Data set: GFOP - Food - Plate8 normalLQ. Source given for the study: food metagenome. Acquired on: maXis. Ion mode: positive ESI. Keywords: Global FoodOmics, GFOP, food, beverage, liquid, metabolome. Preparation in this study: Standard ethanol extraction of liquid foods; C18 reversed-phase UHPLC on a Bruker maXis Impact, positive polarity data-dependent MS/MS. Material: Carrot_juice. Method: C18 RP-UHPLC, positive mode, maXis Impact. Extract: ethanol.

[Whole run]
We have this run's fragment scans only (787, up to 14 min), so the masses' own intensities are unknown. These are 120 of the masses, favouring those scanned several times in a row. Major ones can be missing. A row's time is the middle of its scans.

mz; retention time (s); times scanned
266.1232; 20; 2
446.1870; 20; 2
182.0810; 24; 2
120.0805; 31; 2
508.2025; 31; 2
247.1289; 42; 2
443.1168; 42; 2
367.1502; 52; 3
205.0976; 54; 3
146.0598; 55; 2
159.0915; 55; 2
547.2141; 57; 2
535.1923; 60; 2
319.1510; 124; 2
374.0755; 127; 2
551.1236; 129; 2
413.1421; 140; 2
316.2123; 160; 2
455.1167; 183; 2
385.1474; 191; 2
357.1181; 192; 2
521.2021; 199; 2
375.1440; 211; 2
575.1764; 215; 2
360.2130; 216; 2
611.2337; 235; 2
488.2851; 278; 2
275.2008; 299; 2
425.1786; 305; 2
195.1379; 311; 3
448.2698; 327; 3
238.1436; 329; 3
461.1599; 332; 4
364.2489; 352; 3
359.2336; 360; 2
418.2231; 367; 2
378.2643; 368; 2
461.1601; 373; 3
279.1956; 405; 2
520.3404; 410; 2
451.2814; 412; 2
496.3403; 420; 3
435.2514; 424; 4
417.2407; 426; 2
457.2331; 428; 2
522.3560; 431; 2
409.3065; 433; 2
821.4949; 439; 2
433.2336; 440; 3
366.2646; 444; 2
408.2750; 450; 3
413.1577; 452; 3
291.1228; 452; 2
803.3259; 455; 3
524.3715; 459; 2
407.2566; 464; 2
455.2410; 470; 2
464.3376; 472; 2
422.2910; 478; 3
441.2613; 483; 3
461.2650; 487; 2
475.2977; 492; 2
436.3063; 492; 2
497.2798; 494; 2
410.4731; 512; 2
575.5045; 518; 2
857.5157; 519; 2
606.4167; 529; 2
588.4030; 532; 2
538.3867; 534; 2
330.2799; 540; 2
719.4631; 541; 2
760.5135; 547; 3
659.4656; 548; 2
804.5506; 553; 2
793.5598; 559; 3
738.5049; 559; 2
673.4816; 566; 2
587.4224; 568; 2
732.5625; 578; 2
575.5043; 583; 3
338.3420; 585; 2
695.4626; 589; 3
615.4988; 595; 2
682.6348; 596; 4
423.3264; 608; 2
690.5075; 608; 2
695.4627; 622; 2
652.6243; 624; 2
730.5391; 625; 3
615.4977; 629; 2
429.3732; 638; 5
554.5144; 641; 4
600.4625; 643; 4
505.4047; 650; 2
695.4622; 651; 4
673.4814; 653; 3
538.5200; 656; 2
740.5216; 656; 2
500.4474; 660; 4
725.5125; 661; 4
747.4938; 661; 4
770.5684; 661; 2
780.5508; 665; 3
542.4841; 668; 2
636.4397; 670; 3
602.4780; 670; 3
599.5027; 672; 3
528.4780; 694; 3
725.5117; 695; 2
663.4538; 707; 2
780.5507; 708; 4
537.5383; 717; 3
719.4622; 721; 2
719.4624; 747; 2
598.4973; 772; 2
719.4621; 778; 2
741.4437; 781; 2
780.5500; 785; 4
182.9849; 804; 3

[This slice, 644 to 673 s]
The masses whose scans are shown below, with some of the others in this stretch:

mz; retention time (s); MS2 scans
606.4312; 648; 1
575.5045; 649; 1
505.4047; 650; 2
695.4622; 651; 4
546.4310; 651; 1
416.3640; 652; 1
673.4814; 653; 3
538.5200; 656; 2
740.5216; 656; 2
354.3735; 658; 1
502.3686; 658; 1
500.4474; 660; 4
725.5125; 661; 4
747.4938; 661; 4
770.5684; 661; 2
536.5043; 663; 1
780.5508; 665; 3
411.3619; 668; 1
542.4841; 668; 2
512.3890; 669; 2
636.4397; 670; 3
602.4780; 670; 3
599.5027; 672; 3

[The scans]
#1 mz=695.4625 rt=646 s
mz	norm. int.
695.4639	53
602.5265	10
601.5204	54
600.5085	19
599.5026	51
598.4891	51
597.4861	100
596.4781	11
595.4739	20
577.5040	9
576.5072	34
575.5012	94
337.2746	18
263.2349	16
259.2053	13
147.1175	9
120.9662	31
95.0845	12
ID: Ion C37H69NaO8P+, likely [M+Na]+ of C37H69O8P; structure open. Likely class: Glycerophospholipids.
Peaks: 95.0845 C7H11+; 147.1175 C11H15+; 259.2053 C18H27O+; 263.2349 C16H32NaO+; 337.2746 C21H37O3+; 575.5012 C35H68NaO4+; 597.4861 C37H66NaO4+ (loss of H3PO4); 599.5026 C37H68NaO4+ (loss of HO4P); 695.4639 C37H69NaO8P+ precursor

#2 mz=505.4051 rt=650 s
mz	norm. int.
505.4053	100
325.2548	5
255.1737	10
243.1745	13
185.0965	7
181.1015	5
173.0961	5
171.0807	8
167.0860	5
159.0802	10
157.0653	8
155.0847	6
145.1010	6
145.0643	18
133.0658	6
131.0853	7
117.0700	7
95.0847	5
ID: Best ion formula, uncertain: C35H53O2+.
Peaks: 95.0847 C7H11+; 117.0700 C9H9+; 131.0853 C10H11+; 145.0643 C10H9O+; 145.1010 C11H13+; 155.0847 C12H11+; 157.0653 C11H9O+; 159.0802 C11H11O+; 167.0860 C13H11+; 171.0807 C12H11O+; 173.0961 C12H13O+; 181.1015 C14H13+; 185.0965 C13H13O+; 243.1745 C17H23O+; 255.1737 C18H23O+; 505.4053 C35H53O2+ precursor

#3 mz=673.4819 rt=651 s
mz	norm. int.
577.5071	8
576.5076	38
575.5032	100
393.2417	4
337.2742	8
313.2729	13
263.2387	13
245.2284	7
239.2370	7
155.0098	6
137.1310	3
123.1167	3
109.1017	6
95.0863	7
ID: Comes out with scan 1, and together they fit one molecule, C37H69O8P, as [M+Na]+ there and [M+H]+ here. The ion is then C37H70O8P+.
Peaks: 95.0863 C7H11+; 109.1017 C8H13+; 155.0098 C3H8O5P+; 239.2370 C16H31O+; 313.2729 C19H37O3+; 337.2742 C21H37O3+; 575.5032 C37H67O4+ (loss of H3PO4)

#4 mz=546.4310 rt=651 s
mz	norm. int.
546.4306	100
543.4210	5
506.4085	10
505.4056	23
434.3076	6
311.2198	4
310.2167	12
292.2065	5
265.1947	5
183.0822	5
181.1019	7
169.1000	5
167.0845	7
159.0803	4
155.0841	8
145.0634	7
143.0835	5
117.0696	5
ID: Fragments with one fitting formula: 117.0696 C9H9+. No formula scored well. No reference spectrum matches.

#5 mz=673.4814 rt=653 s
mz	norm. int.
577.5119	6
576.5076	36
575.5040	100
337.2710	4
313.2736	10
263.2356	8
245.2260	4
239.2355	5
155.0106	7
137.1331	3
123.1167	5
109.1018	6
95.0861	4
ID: Comes out with scan 1, and together they fit one molecule, C37H69O8P, as [M+Na]+ there and [M+H]+ here. So this ion is probably C37H70O8P+.
Peaks: 95.0861 C7H11+; 109.1018 C8H13+; 123.1167 C9H15+; 155.0106 C3H8O5P+; 239.2355 C16H31O+; 263.2356 C18H31O+; 313.2736 C19H37O3+; 575.5040 C37H67O4+ (loss of H3PO4)

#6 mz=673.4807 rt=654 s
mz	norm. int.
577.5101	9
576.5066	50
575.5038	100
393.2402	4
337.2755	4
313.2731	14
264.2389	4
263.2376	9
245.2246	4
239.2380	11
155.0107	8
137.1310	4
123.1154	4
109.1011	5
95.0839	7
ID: Comes out with scan 1, and the two masses fit one molecule, C37H69O8P, as [M+Na]+ there and [M+H]+ here. Likely the lipid PA 34:2 (C37H69O8P, [M+H]+). Another ion of the same compound would help confirm this.
Peaks: 109.1011 C8H13+; 155.0107 C3H8O5P+; 263.2376 C18H31O+; 313.2731 C19H37O3+; 575.5038 C37H67O4+ (loss of H3PO4)

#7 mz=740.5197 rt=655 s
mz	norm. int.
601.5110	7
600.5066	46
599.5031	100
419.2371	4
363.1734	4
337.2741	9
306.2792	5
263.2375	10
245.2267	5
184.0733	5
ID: [M+H]+ of PE 36:4, C41H74NO8P (rule-based lipid annotation).
Peaks: 245.2267 C18H29+; 263.2375 C18H31O+; 306.2792 C20H36NO+; 337.2741 C21H37O3+; 599.5031 C39H67O4+

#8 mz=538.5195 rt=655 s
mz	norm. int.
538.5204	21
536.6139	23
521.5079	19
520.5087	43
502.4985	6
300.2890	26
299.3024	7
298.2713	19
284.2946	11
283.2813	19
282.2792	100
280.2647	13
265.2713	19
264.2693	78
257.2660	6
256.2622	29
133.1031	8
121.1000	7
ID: Lipid: Cer 18:1;O2/16:0 (C34H67NO3, [M+H]+).
Peaks: 256.2622 C16H34NO+; 264.2693 C18H34N+; 282.2792 C18H36NO+; 284.2946 C18H38NO+; 300.2890 C18H38NO2+; 502.4985 C34H64NO+ (loss of 2 H2O); 520.5087 C34H66NO2+ (loss of H2O); 538.5204 C34H68NO3+ precursor

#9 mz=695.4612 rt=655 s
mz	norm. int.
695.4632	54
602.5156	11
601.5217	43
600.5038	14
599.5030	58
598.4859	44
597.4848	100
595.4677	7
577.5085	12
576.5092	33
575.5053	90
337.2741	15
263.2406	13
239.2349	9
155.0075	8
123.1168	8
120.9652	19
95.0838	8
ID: Comes out with scan 6, and the two masses fit one molecule, C37H69O8P, as [M+H]+ there and [M+Na]+ here. The ion is then C37H69NaO8P+.

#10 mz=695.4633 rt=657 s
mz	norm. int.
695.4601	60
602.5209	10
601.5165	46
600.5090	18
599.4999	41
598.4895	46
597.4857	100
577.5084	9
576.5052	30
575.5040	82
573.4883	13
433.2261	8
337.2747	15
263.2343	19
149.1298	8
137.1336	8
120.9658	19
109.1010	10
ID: Elutes with scan 6, and together they fit one molecule, C37H69O8P, as [M+H]+ there and [M+Na]+ here. So this ion is probably C37H69NaO8P+.

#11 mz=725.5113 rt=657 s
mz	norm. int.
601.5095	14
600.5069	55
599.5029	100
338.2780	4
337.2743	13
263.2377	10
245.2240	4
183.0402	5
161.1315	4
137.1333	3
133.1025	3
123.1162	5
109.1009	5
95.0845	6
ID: Ion C41H74O8P+, likely [M+H]+ of C41H73O8P; structure open.
Peaks: 95.0845 C7H11+; 109.1009 C8H13+; 123.1162 C9H15+; 263.2377 C18H31O+; 337.2743 C21H37O3+; 599.5029 C39H67O4+

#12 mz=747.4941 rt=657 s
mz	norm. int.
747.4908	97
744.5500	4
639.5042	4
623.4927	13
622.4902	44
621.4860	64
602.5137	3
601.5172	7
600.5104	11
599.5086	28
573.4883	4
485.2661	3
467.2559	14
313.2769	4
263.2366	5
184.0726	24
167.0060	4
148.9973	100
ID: Appears at about the same time as scan 11, and together they fit one molecule, C41H73O8P, as [M+H]+ there and [M+Na]+ here. So this ion is probably C41H73NaO8P+.
Peaks: 148.9973 C2H7NaO4P+; 263.2366 C18H31O+; 467.2559 C25H40O6P+; 747.4908 C41H73NaO8P+ precursor

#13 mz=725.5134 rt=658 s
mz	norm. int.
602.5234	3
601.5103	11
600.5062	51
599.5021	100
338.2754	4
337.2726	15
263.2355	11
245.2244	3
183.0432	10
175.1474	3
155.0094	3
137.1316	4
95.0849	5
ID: Ion C41H74O8P+, likely [M+H]+ of C41H73O8P; structure open.
Peaks: 95.0849 C7H11+; 137.1316 C10H17+; 183.0432 C12H7O2+; 263.2355 C18H31O+; 337.2726 C21H37O3+; 599.5021 C39H67O4+

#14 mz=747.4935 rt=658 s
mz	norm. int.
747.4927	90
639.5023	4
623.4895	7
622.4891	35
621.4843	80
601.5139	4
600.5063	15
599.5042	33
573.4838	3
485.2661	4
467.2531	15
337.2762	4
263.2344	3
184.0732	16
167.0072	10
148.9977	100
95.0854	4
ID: Appears at about the same time as scan 11, and together they fit one molecule, C41H73O8P, as [M+H]+ there and [M+Na]+ here. That would make the ion C41H73NaO8P+.
Peaks: 148.9977 C2H7NaO4P+; 167.0072 C2H9NaO5P+; 599.5042 C39H67O4+; 601.5139 C37H70NaO4+; 747.4927 C41H73NaO8P+ precursor

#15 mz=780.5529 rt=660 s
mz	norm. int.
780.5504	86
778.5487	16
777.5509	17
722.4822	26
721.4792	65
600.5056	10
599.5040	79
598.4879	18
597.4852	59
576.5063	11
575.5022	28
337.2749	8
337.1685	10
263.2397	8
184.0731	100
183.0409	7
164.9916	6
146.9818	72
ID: Best ion formula, uncertain: C42H80NNaO8P+. Likely class: Glycerophospholipids.
Peaks: 146.9818 C2H5NaO4P+; 164.9916 C2H7NaO5P+; 337.2749 C21H37O3+; 599.5040 C39H67O4+; 721.4792 C39H71NaO8P+ (loss of C3H9N)

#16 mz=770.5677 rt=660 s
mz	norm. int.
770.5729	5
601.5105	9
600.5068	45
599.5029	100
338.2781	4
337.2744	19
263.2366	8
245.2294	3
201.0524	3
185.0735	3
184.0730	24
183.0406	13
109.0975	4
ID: Best ion formula, uncertain: C43H81NO8P+.
Peaks: 183.0406 C5H12O5P+; 184.0730 C5H15NO4P+; 263.2366 C18H31O+; 337.2744 C21H37O3+; 599.5029 C39H67O4+; 770.5729 C43H81NO8P+ precursor

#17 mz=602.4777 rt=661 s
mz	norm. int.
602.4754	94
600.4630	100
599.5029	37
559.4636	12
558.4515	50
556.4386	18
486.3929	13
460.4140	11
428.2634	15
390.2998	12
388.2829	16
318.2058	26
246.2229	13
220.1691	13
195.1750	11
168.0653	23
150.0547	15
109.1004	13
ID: Best ion formula, uncertain: C37H64NO5+.
Peaks: 109.1004 C8H13+; 150.0547 C8H8NO2+; 168.0653 C8H10NO3+; 195.1750 C13H23O+; 220.1691 C14H22NO+; 318.2058 C19H28NO3+; 388.2829 C24H38NO3+; 390.2998 C24H40NO3+; 460.4140 C30H54NO2+; 486.3929 C31H52NO3+; 558.4515 C35H60NO4+ (loss of C2H4O); 602.4754 C37H64NO5+ precursor

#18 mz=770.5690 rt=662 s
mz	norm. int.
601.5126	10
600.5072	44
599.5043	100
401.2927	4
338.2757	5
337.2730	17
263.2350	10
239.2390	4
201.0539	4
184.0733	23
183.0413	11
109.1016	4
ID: Best ion formula, uncertain: C43H81NO8P+.
Peaks: 109.1016 C8H13+; 183.0413 C5H12O5P+; 184.0733 C5H15NO4P+; 337.2730 C21H37O3+; 599.5043 C39H67O4+

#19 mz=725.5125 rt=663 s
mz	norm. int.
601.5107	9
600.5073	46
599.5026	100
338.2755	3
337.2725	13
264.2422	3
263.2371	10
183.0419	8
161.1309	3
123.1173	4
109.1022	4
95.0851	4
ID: Ion C41H74O8P+, likely [M+H]+ of C41H73O8P; structure open.
Peaks: 95.0851 C7H11+; 123.1173 C9H15+; 183.0419 C5H12O5P+; 263.2371 C18H31O+; 337.2725 C21H37O3+; 599.5026 C39H67O4+

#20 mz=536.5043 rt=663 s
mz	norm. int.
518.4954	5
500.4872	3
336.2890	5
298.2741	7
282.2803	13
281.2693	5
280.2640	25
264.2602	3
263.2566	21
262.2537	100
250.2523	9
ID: A weak lead: Cer 34:2;O2, C34H65NO3, [M+H]+.
Peaks: 250.2523 C17H32N+; 262.2537 C18H32N+; 280.2640 C18H34NO+; 298.2741 C18H36NO2+; 336.2890 C21H38NO2+

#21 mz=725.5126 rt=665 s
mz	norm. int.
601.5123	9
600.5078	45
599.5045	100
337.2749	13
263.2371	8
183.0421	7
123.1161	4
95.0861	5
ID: Ion C41H74O8P+, likely [M+H]+ of C41H73O8P; structure open.
Peaks: 95.0861 C7H11+; 183.0421 C5H12O5P+; 263.2371 C18H31O+; 337.2749 C21H37O3+; 599.5045 C39H67O4+

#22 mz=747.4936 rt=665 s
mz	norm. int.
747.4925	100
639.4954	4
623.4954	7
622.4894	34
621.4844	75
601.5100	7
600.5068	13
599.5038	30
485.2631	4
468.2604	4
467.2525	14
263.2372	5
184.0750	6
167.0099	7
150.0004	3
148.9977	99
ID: Appears at about the same time as scan 11, and together they fit one molecule, C41H73O8P, as [M+H]+ there and [M+Na]+ here. That would make the ion C41H73NaO8P+.
Peaks: 148.9977 C2H7NaO4P+; 263.2372 C18H31O+; 467.2525 C23H41NaO6P+; 599.5038 C39H67O4+; 747.4925 C41H73NaO8P+ precursor

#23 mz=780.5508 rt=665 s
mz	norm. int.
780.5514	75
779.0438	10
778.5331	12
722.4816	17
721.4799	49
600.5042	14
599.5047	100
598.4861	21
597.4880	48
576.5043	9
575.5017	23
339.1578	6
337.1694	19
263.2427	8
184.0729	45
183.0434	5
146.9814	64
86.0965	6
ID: Likely the lipid PC 36:5 (C44H78NO8P, [M+H]+).
Peaks: 86.0965 C5H12N+; 183.0434 C12H7O2+; 184.0729 C5H15NO4P+; 575.5017 C37H67O4+; 597.4880 C39H65O4+; 599.5047 C39H67O4+; 721.4799 C41H70O8P+ (loss of C3H9N); 780.5514 C44H79NO8P+ precursor

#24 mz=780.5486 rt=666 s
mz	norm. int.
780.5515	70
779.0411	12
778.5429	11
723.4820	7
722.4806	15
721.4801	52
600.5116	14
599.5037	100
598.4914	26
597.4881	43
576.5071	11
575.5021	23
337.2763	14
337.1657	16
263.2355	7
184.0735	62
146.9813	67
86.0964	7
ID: Formula C42H80NO8P ([M+Na]+), rings plus double bonds: 4. No structure assigned.
Peaks: 86.0964 C5H12N+; 146.9813 C2H5NaO4P+; 337.2763 C24H35N+•; 597.4881 C39H65O4+; 598.4914 C33H70NNaO4P+; 599.5037 C39H67O4+; 721.4801 C39H71NaO8P+ (loss of C3H9N); 780.5515 C42H80NNaO8P+ precursor

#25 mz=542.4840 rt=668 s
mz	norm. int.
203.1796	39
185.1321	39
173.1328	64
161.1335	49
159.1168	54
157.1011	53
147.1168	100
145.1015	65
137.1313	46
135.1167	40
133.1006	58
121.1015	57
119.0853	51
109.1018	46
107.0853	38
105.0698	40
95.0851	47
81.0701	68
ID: Fragments with one fitting formula: 173.1328 C13H17+, 159.1168 C12H15+, 157.1011 C12H13+, 147.1168 C11H15+, 145.1015 C11H13+, 135.1167 C10H15+, 133.1006 C10H13+, 121.1015 C9H13+, 119.0853 C9H11+, 109.1018 C8H13+, 107.0853 C8H11+, 105.0698 C8H9+, 95.0851 C7H11+, 81.0701 C6H9+. No formula scored well. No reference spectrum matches.

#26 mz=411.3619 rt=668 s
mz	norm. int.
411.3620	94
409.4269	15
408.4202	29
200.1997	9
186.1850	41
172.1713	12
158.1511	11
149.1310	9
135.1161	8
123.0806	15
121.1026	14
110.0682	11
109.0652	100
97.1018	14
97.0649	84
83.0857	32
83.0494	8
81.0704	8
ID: Ion C29H47O+, likely [M+H]+ of C29H46O; structure open. Likely class: Steroids and steroid derivatives.
Possible structures for C29H46O [M+H]+ (probability): Stigmasta-4,22-dien-3-one, CCC(C=CC(C)C1CCC2C3CCC4=CC(=O)CCC4(C)C3CCC12C)C(C)C: 0.51; C=C(CCC(C)C1CCC2C3CCC4=CC(=O)CCC4(C)C3CCC12C)C(C)CC: 0.04; C=C(CCC(C)C1CCC2C3CCC4=CC(=O)CCC4(C)C3CCC12C)C(C)(C)C: 0.03; none of these: 0.42
Peaks: 81.0704 C6H9+; 83.0494 C5H7O+; 83.0857 C6H11+; 97.0649 C6H9O+; 97.1018 C7H13+; 109.0652 C7H9O+; 123.0806 C8H11O+; 135.1161 C10H15+; 411.3620 C29H47O+ precursor

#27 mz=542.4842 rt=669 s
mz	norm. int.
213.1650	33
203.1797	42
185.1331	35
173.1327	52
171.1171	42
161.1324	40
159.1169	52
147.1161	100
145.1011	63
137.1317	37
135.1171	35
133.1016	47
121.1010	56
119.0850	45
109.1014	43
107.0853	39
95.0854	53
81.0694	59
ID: Fragments with one fitting formula: 173.1327 C13H17+, 171.1171 C13H15+, 161.1324 C12H17+, 159.1169 C12H15+, 147.1161 C11H15+, 145.1011 C11H13+, 137.1317 C10H17+, 135.1171 C10H15+, 133.1016 C10H13+, 121.1010 C9H13+, 119.0850 C9H11+, 109.1014 C8H13+, 107.0853 C8H11+, 95.0854 C7H11+, 81.0694 C6H9+. No formula scored well. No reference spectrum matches.

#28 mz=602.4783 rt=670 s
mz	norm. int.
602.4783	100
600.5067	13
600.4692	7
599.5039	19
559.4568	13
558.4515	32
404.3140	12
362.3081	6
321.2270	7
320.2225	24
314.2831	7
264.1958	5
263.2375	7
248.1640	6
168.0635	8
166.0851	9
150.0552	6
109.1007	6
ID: Best ion formula, uncertain: C37H64NO5+.
Peaks: 109.1007 C8H13+; 150.0552 C8H8NO2+; 166.0851 C9H12NO2+; 248.1640 C15H22NO2+; 263.2375 C18H31O+; 264.1958 C16H26NO2+; 314.2831 C22H36N+; 320.2225 C19H30NO3+; 404.3140 C25H42NO3+; 558.4515 C35H60NO4+ (loss of C2H4O); 602.4783 C37H64NO5+ precursor

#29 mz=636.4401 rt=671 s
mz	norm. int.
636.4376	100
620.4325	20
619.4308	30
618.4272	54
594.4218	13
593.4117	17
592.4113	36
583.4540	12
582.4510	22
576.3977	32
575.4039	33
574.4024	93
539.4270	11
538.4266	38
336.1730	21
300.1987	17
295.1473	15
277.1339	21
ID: Mass differences fit H2O to 618.4272. No formula scored well. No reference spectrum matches.

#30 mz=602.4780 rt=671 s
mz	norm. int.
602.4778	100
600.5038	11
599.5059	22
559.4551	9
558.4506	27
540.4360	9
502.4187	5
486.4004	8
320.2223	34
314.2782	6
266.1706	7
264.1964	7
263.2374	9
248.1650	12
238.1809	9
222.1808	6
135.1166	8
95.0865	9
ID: Best ion formula, uncertain: C37H64NO5+.
Peaks: 135.1166 C10H15+; 238.1809 C14H24NO2+; 248.1650 C15H22NO2+; 263.2374 C18H31O+; 264.1964 C16H26NO2+; 320.2223 C19H30NO3+; 502.4187 C36H54O+•; 558.4506 C35H60NO4+ (loss of C2H4O); 602.4778 C37H64NO5+ precursor

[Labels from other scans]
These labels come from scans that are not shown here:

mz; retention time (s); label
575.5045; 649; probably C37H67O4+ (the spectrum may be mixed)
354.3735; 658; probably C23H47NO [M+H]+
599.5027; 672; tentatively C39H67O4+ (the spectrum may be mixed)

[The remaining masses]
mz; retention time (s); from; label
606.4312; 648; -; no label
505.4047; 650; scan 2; tentatively C35H53O2+
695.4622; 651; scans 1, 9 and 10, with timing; probably [M+Na]+ of the molecule that gives 673.4814 (likely PA 34:2)
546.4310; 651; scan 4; no label
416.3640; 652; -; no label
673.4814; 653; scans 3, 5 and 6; likely PA 34:2, C37H69O8P [M+H]+
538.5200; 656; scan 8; Cer 18:1;O2/16:0, C34H67NO3 [M+H]+
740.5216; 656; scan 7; PE 36:4, C41H74NO8P [M+H]+
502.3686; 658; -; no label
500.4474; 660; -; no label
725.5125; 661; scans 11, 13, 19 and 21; probably C41H73O8P [M+H]+
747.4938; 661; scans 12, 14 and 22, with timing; probably [M+Na]+ of the molecule that gives 725.5125 (C41H73O8P)
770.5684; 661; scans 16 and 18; tentatively C43H81NO8P+
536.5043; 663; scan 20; tentatively Cer 34:2;O2, C34H65NO3 [M+H]+
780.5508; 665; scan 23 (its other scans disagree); likely PC 36:5, C44H78NO8P [M+H]+
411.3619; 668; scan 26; probably C29H46O [M+H]+
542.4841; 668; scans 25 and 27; no label
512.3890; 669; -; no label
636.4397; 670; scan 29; no label
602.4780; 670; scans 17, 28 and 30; tentatively C37H64NO5+

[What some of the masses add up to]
- At 653 s, 2 masses probably come from one molecule, likely PA 34:2 (C37H69O8P): 673.4814 [M+H]+ and 695.4622 [M+Na]+.
- At 661 s, 2 masses probably come from one molecule, C41H73O8P: 725.5125 [M+H]+ and 747.4938 [M+Na]+.